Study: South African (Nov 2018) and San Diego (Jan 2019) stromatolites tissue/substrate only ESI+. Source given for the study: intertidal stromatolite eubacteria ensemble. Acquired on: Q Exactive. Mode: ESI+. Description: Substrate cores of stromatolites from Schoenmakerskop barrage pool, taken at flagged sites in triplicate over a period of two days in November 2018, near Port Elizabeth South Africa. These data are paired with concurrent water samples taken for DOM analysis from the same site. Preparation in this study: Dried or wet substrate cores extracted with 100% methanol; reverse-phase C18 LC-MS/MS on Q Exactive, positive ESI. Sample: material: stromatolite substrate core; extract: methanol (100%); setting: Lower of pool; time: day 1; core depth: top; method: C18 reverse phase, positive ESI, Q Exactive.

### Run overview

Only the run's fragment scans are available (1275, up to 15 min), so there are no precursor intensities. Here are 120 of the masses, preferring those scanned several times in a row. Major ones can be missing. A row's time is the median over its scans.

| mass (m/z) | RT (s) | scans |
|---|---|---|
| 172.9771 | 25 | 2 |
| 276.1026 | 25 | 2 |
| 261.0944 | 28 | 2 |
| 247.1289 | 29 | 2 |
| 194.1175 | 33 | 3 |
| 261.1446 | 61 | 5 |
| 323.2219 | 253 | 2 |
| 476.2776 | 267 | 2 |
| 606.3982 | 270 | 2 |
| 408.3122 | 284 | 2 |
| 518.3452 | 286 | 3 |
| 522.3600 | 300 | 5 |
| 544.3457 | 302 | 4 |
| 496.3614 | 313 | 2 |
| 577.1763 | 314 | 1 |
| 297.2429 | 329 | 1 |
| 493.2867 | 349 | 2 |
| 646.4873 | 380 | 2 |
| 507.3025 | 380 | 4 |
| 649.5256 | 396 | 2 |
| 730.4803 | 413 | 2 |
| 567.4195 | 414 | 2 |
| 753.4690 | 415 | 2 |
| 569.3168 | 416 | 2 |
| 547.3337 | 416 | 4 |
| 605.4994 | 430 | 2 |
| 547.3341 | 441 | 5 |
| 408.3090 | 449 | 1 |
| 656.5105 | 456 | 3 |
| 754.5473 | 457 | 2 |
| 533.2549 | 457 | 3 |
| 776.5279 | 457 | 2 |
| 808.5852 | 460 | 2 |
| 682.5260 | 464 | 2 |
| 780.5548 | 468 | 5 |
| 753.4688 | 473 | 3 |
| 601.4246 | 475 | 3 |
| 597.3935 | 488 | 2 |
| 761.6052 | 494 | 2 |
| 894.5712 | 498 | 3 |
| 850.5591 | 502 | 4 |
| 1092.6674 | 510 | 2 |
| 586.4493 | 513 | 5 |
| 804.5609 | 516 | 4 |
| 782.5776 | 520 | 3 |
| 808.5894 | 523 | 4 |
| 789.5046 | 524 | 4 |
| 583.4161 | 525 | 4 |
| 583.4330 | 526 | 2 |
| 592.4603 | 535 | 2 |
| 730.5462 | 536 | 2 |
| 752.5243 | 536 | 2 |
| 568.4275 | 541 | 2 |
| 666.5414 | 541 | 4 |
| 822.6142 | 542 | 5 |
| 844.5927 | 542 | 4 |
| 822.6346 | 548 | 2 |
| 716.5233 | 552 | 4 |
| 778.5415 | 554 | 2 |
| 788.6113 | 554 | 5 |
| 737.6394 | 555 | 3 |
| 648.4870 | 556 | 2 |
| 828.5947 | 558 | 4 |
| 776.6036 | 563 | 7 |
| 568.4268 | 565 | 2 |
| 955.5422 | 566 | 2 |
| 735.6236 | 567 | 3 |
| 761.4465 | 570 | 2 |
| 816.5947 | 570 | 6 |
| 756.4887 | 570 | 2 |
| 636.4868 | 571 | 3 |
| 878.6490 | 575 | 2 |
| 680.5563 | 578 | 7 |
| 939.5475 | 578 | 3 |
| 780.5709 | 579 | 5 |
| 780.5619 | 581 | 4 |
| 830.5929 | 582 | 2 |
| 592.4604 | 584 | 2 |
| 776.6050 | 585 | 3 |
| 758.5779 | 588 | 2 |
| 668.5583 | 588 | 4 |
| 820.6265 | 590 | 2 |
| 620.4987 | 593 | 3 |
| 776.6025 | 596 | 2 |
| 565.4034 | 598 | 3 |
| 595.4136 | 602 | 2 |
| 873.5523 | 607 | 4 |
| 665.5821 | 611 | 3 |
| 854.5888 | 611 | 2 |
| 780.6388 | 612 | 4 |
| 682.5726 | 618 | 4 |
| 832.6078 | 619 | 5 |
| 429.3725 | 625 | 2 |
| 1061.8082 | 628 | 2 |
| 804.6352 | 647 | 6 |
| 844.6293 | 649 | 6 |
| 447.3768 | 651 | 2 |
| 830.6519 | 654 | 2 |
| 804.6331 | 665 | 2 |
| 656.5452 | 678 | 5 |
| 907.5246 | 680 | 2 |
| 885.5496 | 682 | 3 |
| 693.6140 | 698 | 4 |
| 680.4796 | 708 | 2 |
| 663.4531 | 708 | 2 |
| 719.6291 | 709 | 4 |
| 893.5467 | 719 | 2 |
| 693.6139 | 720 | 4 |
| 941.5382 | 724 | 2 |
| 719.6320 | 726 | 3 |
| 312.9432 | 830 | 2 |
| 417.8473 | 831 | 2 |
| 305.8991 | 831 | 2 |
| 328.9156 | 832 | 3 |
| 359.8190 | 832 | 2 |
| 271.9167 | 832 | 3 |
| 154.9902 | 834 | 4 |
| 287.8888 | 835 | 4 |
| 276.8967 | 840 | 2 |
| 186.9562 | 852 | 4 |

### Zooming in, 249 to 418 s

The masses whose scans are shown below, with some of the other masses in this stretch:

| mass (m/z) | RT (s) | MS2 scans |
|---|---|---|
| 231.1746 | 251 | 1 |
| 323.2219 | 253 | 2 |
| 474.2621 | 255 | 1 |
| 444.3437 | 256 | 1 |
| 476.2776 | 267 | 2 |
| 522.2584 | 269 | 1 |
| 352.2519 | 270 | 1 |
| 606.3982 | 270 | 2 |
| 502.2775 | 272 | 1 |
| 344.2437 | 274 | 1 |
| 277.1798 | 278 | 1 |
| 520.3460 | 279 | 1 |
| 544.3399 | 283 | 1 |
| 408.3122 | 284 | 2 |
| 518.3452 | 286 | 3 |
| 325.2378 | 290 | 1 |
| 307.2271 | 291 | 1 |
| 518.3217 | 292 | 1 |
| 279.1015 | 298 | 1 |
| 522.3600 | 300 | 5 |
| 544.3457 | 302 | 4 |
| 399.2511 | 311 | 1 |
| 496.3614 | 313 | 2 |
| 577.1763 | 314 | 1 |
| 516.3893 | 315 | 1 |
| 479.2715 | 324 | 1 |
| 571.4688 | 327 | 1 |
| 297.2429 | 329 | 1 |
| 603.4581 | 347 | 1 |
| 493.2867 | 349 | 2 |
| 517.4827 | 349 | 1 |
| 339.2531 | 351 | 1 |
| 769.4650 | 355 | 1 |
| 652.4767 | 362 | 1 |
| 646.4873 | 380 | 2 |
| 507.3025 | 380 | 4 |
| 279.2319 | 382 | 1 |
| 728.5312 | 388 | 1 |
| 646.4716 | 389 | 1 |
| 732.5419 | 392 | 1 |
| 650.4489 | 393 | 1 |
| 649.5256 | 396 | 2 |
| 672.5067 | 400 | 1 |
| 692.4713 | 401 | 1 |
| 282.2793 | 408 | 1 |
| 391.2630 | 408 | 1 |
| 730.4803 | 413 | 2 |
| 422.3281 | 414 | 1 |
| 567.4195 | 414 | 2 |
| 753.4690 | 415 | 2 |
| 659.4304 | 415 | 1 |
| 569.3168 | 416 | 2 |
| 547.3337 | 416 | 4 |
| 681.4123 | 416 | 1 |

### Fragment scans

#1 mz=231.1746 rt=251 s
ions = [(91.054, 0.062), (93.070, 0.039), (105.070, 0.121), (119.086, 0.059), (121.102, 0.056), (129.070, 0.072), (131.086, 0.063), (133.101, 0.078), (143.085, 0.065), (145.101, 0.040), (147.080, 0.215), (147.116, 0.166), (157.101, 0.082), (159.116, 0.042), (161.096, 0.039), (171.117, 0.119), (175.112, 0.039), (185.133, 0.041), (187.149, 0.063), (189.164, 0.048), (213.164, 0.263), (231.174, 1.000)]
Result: Composition C16H23O+; not identified further. Confidence 1.00.
Peak formulas, by exact mass: 231.174 C16H23O+ (precursor); 213.164 C16H21+ (H2O lost); 189.164 C14H21+ (C2H2O lost); 187.149 C14H19+ (C2H4O lost); 185.133 C14H17+ (C2H6O lost); 175.112 C12H15O+ (C4H8 lost); 171.117 C13H15+ (C3H8O lost); 161.096 C11H13O+ (C5H10 lost); 159.116 C12H15+ (C4H8O lost); 157.101 C12H13+ (C4H10O lost); 147.116 C11H15+ (C5H8O lost); 147.080 C10H11O+ (C6H12 lost); 145.101 C11H13+ (C5H10O lost); 143.085 C11H11+ (C5H12O lost); 133.101 C10H13+ (C6H10O lost); 131.086 C10H11+ (C6H12O lost); 129.070 C10H9+ (C6H14O lost); 121.102 C9H13+ (C7H10O lost); 119.086 C9H11+ (C7H12O lost); 105.070 C8H9+ (C8H14O lost); 93.070 C7H9+ (C9H14O lost); 91.054 C7H7+ (C9H16O lost)

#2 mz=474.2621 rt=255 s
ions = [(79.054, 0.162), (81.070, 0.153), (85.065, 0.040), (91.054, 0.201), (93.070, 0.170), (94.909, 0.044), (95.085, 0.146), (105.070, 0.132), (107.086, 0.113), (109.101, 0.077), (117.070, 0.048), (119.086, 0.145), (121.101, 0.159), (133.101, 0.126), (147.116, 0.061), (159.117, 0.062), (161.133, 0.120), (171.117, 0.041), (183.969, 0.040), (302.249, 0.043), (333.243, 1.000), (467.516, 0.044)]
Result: lysophosphatidylethanolamine; LPE 18:4; C23H40NO7P; [M+H]+.
Peak formulas, by exact mass: 333.243 C21H33O3+ (C2H8NO4P lost); 302.249 C20H32NO+ (C3H9O6P lost); 171.117 C13H15+; 161.133 C12H17+; 159.117 C12H15+; 147.116 C11H15+; 133.101 C10H13+; 121.101 C9H13+; 119.086 C9H11+; 117.070 C9H9+; 109.101 C8H13+; 107.086 C8H11+; 105.070 C8H9+; 95.085 C7H11+; 93.070 C7H9+; 91.054 C7H7+; 85.065 C5H9O+; 81.070 C6H9+; 79.054 C6H7+

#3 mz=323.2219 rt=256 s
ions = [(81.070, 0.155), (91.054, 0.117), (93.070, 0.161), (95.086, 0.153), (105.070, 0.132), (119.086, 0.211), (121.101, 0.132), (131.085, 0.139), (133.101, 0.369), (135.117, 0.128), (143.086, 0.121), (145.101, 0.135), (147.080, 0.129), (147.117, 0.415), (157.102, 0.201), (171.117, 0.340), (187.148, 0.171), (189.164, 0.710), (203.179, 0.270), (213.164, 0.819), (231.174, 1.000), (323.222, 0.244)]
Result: Composition C19H31O4+; not identified further. Confidence 1.00.
Peak formulas, by exact mass: 323.222 C19H31O4+ (precursor); 231.174 C16H23O+ (C3H8O3 lost); 213.164 C16H21+; 203.179 C15H23+ (C4H8O4 lost); 189.164 C14H21+ (C5H10O4 lost); 187.148 C14H19+ (C5H12O4 lost); 171.117 C13H15+; 157.102 C12H13+; 147.117 C11H15+ (C8H16O4 lost); 147.080 C10H11O+ (C9H20O3 lost); 145.101 C11H13+ (C8H18O4 lost); 143.086 C11H11+; 135.117 C10H15+ (C9H16O4 lost); 133.101 C10H13+ (C9H18O4 lost); 131.085 C10H11+ (C9H20O4 lost); 121.101 C9H13+; 119.086 C9H11+; 105.070 C8H9+; 95.086 C7H11+; 93.070 C7H9+; 91.054 C7H7+; 81.070 C6H9+

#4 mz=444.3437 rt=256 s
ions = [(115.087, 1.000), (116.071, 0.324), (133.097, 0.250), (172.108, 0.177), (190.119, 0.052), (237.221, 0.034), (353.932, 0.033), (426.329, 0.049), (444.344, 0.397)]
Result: C23H46N3O5+; most likely C23H45N3O5 as [M+H]+. No structure assigned. Confidence 0.96. Class: Carboxylic acids and derivatives.
Peak formulas, by exact mass: 444.344 C23H46N3O5+ (precursor); 190.119 C7H16N3O3+; 172.108 C7H14N3O2+; 133.097 C5H13N2O2+; 116.071 C5H10NO2+; 115.087 C5H11N2O+
Structure candidates for C23H45N3O5 [M+H]+, most likely first: CCCCCCCCCCCCCC(O)CC(=O)NCC(=O)NC(CCCN)C(=O)O (in silico): 21%; not listed: 79%

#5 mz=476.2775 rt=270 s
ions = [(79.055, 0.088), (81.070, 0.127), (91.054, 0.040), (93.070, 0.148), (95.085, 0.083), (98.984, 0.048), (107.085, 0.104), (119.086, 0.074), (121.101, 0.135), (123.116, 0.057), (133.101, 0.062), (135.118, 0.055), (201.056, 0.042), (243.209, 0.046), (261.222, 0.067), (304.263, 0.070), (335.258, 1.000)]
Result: Level 3: LPE 18:3 | C23H42NO7P | [M+H]+. The chain is known only by its carbons and double bonds.
Peak formulas, by exact mass: 335.258 C21H35O3+ (C2H8NO4P lost); 304.263 C20H34NO+ (C3H9O6P lost); 261.222 C18H29O+; 135.118 C10H15+; 133.101 C10H13+; 123.116 C9H15+; 121.101 C9H13+; 119.086 C9H11+; 107.085 C8H11+; 98.984 H4O4P+; 95.085 C7H11+; 93.070 C7H9+; 91.054 C7H7+; 81.070 C6H9+; 79.055 C6H7+

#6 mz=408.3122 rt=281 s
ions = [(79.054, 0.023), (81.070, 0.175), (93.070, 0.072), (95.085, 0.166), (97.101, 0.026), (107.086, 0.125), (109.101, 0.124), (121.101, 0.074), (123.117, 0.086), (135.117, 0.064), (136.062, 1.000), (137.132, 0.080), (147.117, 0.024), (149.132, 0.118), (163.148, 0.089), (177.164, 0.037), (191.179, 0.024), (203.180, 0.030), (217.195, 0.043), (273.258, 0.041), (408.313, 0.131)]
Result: C25H38N5+; most likely C25H37N5 as [M+H]+. No structure assigned. Confidence 0.87.
Peak formulas, by exact mass: 408.313 C25H38N5+ (precursor); 273.258 C20H33+ (C5H5N5 lost); 217.195 C16H25+ (C9H13N5 lost); 163.148 C12H19+; 149.132 C11H17+; 137.132 C10H17+; 136.062 C5H6N5+; 135.117 C10H15+; 123.117 C9H15+; 121.101 C9H13+; 109.101 C8H13+; 107.086 C8H11+; 95.085 C7H11+; 93.070 C7H9+; 81.070 C6H9+
Structure candidates for C25H37N5 [M+H]+, most likely first: C=C1CCC2C(C)(C)CCCC2(C)C1CCC(C)=CCn1cnc2ncnc(N)c21 (in silico): 7%; CC(C)=CCCC(C)=CCCC(C)=CCCC(C)=CCn1cnc2ncnc(N)c21: 5%; CC(=CCn1cnc2ncnc(N)c21)CCC1(C)C(C)CCC2(C)C(C)=CCCC21 (in silico): 4%; CC(=CCn1cnc2ncnc(N)c21)CCC1(C)C2=CCCC(C)(C)C2CCC1C (in silico): 3%; not listed: 81%

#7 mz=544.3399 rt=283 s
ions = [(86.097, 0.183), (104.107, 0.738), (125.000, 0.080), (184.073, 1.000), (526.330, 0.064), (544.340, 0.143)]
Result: Lipid: LPC 20:4 (C28H50NO7P, [M+H]+).
Peak formulas, by exact mass: 544.340 C28H51NO7P+ (precursor); 526.330 C28H49NO6P+ (H2O lost); 184.073 C5H15NO4P+; 125.000 C2H6O4P+; 104.107 C5H14NO+; 86.097 C5H12N+

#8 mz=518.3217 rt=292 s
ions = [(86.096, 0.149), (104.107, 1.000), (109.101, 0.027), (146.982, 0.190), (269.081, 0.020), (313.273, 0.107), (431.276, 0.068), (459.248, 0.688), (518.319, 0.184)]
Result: Lipid LPC 16:0 (C24H50NO7P, [M+Na]+), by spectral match.
Peak formulas, by exact mass: 518.319 C24H50NNaO7P+ (precursor); 459.248 C21H41NaO7P+ (C3H9N lost); 313.273 C19H37O3+; 146.982 C2H5NaO4P+; 109.101 C8H13+; 104.107 C5H14NO+; 86.096 C5H12N+

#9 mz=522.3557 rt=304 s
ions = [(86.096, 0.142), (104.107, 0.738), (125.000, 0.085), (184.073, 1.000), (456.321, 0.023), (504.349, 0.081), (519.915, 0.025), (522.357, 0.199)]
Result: Level 3: LPC 18:1 | C26H52NO7P | [M+H]+.
Peak formulas, by exact mass: 522.357 C26H53NO7P+ (precursor); 184.073 C5H15NO4P+; 125.000 C2H6O4P+; 104.107 C5H14NO+; 86.096 C5H12N+

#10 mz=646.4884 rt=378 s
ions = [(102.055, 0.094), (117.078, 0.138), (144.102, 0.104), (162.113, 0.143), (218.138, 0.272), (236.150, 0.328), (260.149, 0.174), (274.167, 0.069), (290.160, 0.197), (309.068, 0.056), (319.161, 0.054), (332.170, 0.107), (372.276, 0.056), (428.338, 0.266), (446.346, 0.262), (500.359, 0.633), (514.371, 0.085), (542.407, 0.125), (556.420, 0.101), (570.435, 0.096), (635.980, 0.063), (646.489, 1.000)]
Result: Best formula C35H67NO9 as [M+H]+; not identified further.
Peak formulas, by exact mass: 646.489 C35H68NO9+ (precursor); 570.435 C32H60NO7+ (C3H8O2 lost); 556.420 C31H58NO7+ (C4H10O2 lost); 542.407 C30H56NO7+ (C5H12O2 lost); 500.359 C27H50NO7+ (C8H18O2 lost); 446.346 C24H48NO6+; 428.338 C24H46NO5+; 372.276 C20H38NO5+; 332.170 C15H26NO7+; 290.160 C13H24NO6+; 260.149 C12H22NO5+; 236.150 C10H22NO5+; 218.138 C10H20NO4+; 162.113 C7H16NO3+; 144.102 C7H14NO2+; 102.055 C4H8NO2+

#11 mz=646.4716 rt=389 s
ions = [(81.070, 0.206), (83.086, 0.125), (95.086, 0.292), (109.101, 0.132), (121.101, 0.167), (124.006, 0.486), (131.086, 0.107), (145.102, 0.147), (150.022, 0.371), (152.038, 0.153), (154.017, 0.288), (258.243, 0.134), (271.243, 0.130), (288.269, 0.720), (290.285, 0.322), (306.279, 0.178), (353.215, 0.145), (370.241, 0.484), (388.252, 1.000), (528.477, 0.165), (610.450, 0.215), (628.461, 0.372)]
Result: Ion C35H68NO7S+; neutral C35H67NO7S, RDBE 3; structure open.
Peak formulas, by exact mass: 628.461 C35H66NO6S+ (H2O lost); 610.450 C35H64NO5S+ (2 H2O lost); 388.252 C20H38NO4S+; 370.241 C20H36NO3S+; 353.215 C20H33O3S+; 306.279 C20H36NO+; 290.285 C20H36N+; 288.269 C20H34N+; 271.243 C20H31+; 258.243 C15H32NO2+; 154.017 C3H8NO4S+; 152.038 C4H10NO3S+; 150.022 C4H8NO3S+; 145.102 C11H13+; 131.086 C10H11+; 124.006 C2H6NO3S+; 121.101 C9H13+; 109.101 C8H13+; 95.086 C7H11+; 83.086 C6H11+; 81.070 C6H9+

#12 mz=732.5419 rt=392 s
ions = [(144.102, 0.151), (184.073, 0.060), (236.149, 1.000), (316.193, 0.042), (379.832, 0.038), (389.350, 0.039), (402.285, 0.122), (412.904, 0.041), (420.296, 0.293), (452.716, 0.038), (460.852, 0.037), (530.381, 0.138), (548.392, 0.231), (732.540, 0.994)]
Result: Candidate ion formulas, none certain: C43H74NO8+ 0.69. The first would be C43H73NO8 as [M+H]+. Assuming C43H74NO8+: fragments: 548.392 C32H54NO6+, 420.296 C21H42NO7+, 402.285 C21H40NO6+, 236.149 C10H22NO5+, 144.102 C7H14NO2+.

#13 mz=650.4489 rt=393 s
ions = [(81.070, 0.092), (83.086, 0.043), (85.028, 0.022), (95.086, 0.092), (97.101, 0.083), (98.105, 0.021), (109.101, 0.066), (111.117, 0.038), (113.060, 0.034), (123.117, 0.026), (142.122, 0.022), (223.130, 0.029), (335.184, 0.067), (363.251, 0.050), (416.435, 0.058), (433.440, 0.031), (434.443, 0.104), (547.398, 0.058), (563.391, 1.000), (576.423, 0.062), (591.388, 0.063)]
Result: Low-mass fragments fit 109.101 C8H13+, 97.101 C7H13+, 95.086 C7H11+, 81.070 C6H9+.

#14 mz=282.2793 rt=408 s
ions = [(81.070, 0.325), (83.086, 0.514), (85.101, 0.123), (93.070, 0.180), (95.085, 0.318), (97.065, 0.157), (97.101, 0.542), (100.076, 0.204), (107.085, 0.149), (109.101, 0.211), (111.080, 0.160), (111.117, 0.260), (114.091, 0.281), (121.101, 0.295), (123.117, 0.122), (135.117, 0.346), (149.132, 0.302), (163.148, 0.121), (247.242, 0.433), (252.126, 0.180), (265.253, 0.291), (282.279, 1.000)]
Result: A weak lead: FA 18:1 amide, C18H35NO, [M+H]+. Confidence 0.51.
Peak formulas, by exact mass: 282.279 C18H36NO+ (precursor); 265.253 C18H33O+ (NH3 lost); 247.242 C18H31+ (H2O + NH3 lost); 149.132 C11H17+; 135.117 C10H15+; 123.117 C9H15+ (C9H21NO lost); 121.101 C9H13+; 114.091 C6H12NO+ (C12H24 lost); 111.117 C8H15+ (C10H21NO lost); 111.080 C7H11O+ (C11H25N lost); 109.101 C8H13+ (C10H23NO lost); 107.085 C8H11+; 100.076 C5H10NO+ (C13H26 lost); 97.101 C7H13+ (C11H23NO lost); 97.065 C6H9O+ (C12H27N lost); 95.085 C7H11+ (C11H25NO lost); 93.070 C7H9+; 85.101 C6H13+ (C12H23NO lost); 83.086 C6H11+ (C12H25NO lost); 81.070 C6H9+

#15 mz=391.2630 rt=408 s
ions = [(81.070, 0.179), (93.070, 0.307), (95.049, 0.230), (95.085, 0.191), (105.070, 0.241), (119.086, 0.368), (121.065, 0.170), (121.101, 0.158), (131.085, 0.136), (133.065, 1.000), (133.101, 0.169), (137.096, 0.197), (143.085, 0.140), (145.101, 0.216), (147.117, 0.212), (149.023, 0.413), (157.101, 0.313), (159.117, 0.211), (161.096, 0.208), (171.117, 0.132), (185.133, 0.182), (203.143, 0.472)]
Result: Tentative composition C27H35O2+. Confidence 0.61.
Peak formulas, by exact mass: 203.143 C14H19O+ (C13H16O lost); 185.133 C14H17+; 171.117 C13H15+; 161.096 C11H13O+; 159.117 C12H15+; 157.101 C12H13+; 147.117 C11H15+; 145.101 C11H13+; 143.085 C11H11+; 137.096 C9H13O+; 133.101 C10H13+; 133.065 C9H9O+; 131.085 C10H11+; 121.101 C9H13+; 121.065 C8H9O+; 119.086 C9H11+; 105.070 C8H9+; 95.085 C7H11+; 95.049 C6H7O+; 93.070 C7H9+; 81.070 C6H9+
Structure candidates for C27H34O2 [M+H]+, most likely first: CC(C=CC=O)=CC=CC=C(C)C=CC=C(C)C=CC1=C(C)C(=O)CCC1(C)C (in silico): 21%; not listed: 79%

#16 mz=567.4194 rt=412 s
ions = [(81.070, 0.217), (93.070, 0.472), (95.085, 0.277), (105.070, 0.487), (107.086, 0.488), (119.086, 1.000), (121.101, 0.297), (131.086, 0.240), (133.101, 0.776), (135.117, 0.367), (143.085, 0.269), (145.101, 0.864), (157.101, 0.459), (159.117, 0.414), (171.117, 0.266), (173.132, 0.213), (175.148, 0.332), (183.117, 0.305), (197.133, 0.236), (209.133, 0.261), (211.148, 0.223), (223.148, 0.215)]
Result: C40H55O2+; most likely C40H54O2 as [M+H]+. No structure assigned. Confidence 0.85. Class: Prenol lipids.
Peak formulas, by exact mass: 223.148 C17H19+; 211.148 C16H19+; 209.133 C16H17+; 197.133 C15H17+; 183.117 C14H15+; 175.148 C13H19+; 173.132 C13H17+; 171.117 C13H15+; 159.117 C12H15+; 157.101 C12H13+; 145.101 C11H13+; 143.085 C11H11+; 135.117 C10H15+; 133.101 C10H13+; 131.086 C10H11+; 121.101 C9H13+; 119.086 C9H11+; 107.086 C8H11+; 105.070 C8H9+; 95.085 C7H11+; 93.070 C7H9+; 81.070 C6H9+
Structure candidates for C40H54O2 [M+H]+, most likely first: Diatoxanthin, CC(C#CC1=C(C)CC(O)CC1(C)C)=CC=CC(C)=CC=CC=C(C)C=CC=C(C)C=CC1=C(C)CC(O)CC1(C)C: 11%; not listed: 89%

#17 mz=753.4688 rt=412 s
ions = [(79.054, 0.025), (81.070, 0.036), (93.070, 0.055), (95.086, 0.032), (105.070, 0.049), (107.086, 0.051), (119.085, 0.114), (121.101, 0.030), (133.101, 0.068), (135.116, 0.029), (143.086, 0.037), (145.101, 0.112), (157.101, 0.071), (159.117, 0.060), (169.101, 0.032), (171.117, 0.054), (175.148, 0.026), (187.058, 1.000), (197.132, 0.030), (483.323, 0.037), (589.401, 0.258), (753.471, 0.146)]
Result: C46H66NaO7+; most likely C46H66O7 as [M+Na]+. No structure assigned. Confidence 0.72. Class: Prenol lipids.
Peak formulas, by exact mass: 753.471 C46H66NaO7+ (precursor); 589.401 C40H54NaO2+ (C6H12O5 lost); 187.058 C6H12NaO5+; 171.117 C13H15+; 159.117 C12H15+; 157.101 C12H13+; 145.101 C11H13+; 133.101 C10H13+; 119.085 C9H11+; 107.086 C8H11+; 105.070 C8H9+; 93.070 C7H9+
Structure candidates for C46H66O7 [M+Na]+, most likely first: Myxoxanthophyll, CC(C=CC=C(C)C=CC=C(C)C=CC(OC1OC(C)C(O)C(O)C1O)C(C)(C)O)=CC=CC=C(C)C=CC=C(C)C=CC1=C(C)CC(O)CC1(C)C: 16%; not listed: 84%

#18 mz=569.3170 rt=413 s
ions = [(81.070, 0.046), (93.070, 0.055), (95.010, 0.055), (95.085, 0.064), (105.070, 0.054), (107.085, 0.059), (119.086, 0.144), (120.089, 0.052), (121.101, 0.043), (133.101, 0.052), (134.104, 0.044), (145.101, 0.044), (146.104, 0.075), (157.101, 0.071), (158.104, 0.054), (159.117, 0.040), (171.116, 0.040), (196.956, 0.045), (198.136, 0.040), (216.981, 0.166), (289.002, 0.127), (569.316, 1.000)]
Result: Low-mass fragments fit 171.116 C13H15+, 159.117 C12H15+, 157.101 C12H13+, 145.101 C11H13+, 133.101 C10H13+, 121.101 C9H13+, 119.086 C9H11+, 107.085 C8H11+, 105.070 C8H9+, 95.085 C7H11+, 93.070 C7H9+, 81.070 C6H9+.

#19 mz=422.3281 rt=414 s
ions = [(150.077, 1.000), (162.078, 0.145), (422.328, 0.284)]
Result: Composition C26H40N5+; not identified further. Confidence 1.00.
Peak formulas, by exact mass: 422.328 C26H40N5+ (precursor); 162.078 C7H8N5+; 150.077 C6H8N5+
Structure candidates for C26H40N5 [M]+, most likely first: agelasine D, C=C1CCC2C(C)(C)CCCC2(C)C1CCC(C)=CCn1c[n+](C)c2ncnc(N)c21: 4%; CC(=CCn1c[n+](C)c2ncnc(N)c21)CCC1(C)C(C)CCC2(C)C(C)C=CCC21: 3%; CC(=CCn1c[n+](C)c2c(N)ncnc21)CCC1(C)C(C)CCC2(C)C(C)=CCCC21: 3%; not listed: 90%

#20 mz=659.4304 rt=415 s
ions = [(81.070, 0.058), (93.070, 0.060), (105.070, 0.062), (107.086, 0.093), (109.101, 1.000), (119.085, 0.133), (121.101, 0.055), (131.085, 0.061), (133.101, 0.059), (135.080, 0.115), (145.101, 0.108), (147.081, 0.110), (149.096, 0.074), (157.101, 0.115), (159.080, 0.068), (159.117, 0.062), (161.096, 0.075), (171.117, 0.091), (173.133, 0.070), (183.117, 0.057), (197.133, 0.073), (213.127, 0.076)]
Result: Neutral formula C42H58O6 ([M+H]+); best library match Fucoxanthin, SMILES CC(=O)OC1CC(C)(C)C(=C=CC(C)=CC=CC(C)=CC=CC=C(C)C=CC=C(C)C(=O)CC23OC2(C)CC(O)CC3(C)C)C(C)(O)C1. Belongs to Lipids and lipid-like molecules / Prenol lipids.
Peak formulas, by exact mass: 213.127 C15H17O+; 197.133 C15H17+; 183.117 C14H15+; 173.133 C13H17+; 171.117 C13H15+; 161.096 C11H13O+; 159.117 C12H15+; 159.080 C11H11O+; 157.101 C12H13+; 149.096 C10H13O+; 147.081 C10H11O+; 145.101 C11H13+; 135.080 C9H11O+; 133.101 C10H13+; 131.085 C10H11+; 121.101 C9H13+; 119.085 C9H11+; 109.101 C8H13+; 107.086 C8H11+; 105.070 C8H9+; 93.070 C7H9+; 81.070 C6H9+

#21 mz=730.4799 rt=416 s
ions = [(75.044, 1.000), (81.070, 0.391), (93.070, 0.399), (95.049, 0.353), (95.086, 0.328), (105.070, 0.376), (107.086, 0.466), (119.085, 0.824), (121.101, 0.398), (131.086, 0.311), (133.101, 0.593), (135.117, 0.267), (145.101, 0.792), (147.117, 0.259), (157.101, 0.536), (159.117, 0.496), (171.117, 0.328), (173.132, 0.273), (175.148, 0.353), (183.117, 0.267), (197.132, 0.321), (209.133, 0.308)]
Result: Candidate ion formulas, none certain: C42H69NO7P+ 0.34. Low-mass fragments fit 173.132 C13H17+, 171.117 C13H15+, 159.117 C12H15+, 157.101 C12H13+, 147.117 C11H15+, 145.101 C11H13+, 135.117 C10H15+, 133.101 C10H13+, 131.086 C10H11+, 121.101 C9H13+, 119.085 C9H11+, 107.086 C8H11+, 105.070 C8H9+, 95.086 C7H11+, 93.070 C7H9+, 81.070 C6H9+, 75.044 C3H7O2+.

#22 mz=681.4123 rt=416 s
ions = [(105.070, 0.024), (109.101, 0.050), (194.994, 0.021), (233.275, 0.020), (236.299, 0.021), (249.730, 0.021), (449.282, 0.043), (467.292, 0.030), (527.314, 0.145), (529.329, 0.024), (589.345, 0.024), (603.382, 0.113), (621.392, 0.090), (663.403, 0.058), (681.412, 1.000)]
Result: Elutes with scan 20, and together they fit one molecule, C42H58O6, as [M+H]+ there and [M+Na]+ here. [M+Na]+ of C42H58O6; best candidate, uncertain: Fucoxanthin, CC(=O)OC1CC(C)(C)C(=C=CC(C)=CC=CC(C)=CC=CC=C(C)C=CC=C(C)C(=O)CC23OC2(C)CC(O)CC3(C)C)C(C)(O)C1. Confidence 0.66. Class: Prenol lipids.
Peak formulas, by exact mass: 681.412 C42H58NaO6+ (precursor); 663.403 C42H56NaO5+ (H2O lost); 621.392 C40H54NaO4+ (C2H4O2 lost); 109.101 C8H13+; 105.070 C8H9+
Structure candidates for C42H58O6 [M+Na]+, most likely first: Fucoxanthin, CC(=O)OC1CC(C)(C)C(=C=CC(C)=CC=CC(C)=CC=CC=C(C)C=CC=C(C)C(=O)CC23OC2(C)CC(O)CC3(C)C)C(C)(O)C1: 66%; not listed: 34%

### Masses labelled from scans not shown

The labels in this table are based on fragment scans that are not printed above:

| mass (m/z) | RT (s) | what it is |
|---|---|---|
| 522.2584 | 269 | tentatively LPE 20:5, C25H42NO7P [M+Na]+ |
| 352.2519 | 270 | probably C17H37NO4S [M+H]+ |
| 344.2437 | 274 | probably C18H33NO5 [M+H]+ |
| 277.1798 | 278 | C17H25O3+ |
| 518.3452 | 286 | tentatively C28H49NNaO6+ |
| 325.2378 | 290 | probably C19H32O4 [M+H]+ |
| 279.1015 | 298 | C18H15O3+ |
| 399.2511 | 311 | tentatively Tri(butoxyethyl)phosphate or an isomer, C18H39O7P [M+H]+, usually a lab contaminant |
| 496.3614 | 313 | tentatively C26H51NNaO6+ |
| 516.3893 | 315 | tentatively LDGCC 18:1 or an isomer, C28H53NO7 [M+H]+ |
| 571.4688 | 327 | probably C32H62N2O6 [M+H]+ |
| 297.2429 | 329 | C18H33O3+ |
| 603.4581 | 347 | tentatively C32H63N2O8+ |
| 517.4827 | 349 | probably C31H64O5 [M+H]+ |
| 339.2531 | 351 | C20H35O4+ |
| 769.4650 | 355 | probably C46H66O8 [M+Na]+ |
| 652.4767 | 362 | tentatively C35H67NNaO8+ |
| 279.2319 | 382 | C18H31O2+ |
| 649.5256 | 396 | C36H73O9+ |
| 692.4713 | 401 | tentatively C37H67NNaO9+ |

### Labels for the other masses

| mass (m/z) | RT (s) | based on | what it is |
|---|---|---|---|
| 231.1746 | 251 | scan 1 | C16H23O+ |
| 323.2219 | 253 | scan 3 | C19H31O4+ |
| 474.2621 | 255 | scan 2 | LPE 18:4, C23H40NO7P [M+H]+ |
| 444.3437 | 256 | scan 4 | probably C23H45N3O5 [M+H]+ |
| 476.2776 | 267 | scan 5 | LPE 18:3, C23H42NO7P [M+H]+ |
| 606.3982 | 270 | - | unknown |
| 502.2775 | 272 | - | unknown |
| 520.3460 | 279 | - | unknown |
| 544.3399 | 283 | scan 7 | LPC 20:4, C28H50NO7P [M+H]+ |
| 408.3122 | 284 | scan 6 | probably C25H37N5 [M+H]+ |
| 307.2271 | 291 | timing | probably [M+H-H2O]+ of the molecule that gives 325.2378 (C19H32O4) |
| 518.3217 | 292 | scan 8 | putatively LPC 16:0, C24H50NO7P [M+Na]+ |
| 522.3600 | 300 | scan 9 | LPC 18:1, C26H52NO7P [M+H]+ |
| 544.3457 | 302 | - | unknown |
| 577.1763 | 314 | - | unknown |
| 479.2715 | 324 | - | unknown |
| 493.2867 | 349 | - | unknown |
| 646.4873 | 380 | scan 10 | probably C35H67NO9 [M+H]+ |
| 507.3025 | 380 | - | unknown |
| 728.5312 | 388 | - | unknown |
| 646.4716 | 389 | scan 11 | C35H68NO7S+ |
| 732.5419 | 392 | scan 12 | unknown |
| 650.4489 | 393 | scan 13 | unknown |
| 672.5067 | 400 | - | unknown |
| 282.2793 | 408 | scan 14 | tentatively FA 18:1 amide, C18H35NO [M+H]+, usually a lab contaminant |
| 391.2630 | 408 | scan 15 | tentatively C27H35O2+ |
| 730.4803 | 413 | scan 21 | unknown |
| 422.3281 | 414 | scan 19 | C26H40N5+ |
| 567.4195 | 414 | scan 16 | probably C40H54O2 [M+H]+ |
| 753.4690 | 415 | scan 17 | probably C46H66O7 [M+Na]+ |
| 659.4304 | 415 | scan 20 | putatively Fucoxanthin, C42H58O6 [M+H]+ |
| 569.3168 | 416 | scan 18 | unknown |
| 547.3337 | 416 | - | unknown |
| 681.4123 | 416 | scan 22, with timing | probably [M+Na]+ of the molecule that gives 659.4304 (putatively Fucoxanthin) |

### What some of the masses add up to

- At 290 s, 2 masses probably come from one molecule, C19H32O4: 325.2378 [M+H]+ and 307.2271 [M+H-H2O]+.
- At 415 s, 2 masses probably come from one molecule, putatively Fucoxanthin (C42H58O6): 659.4304 [M+H]+ and 681.4123 [M+Na]+.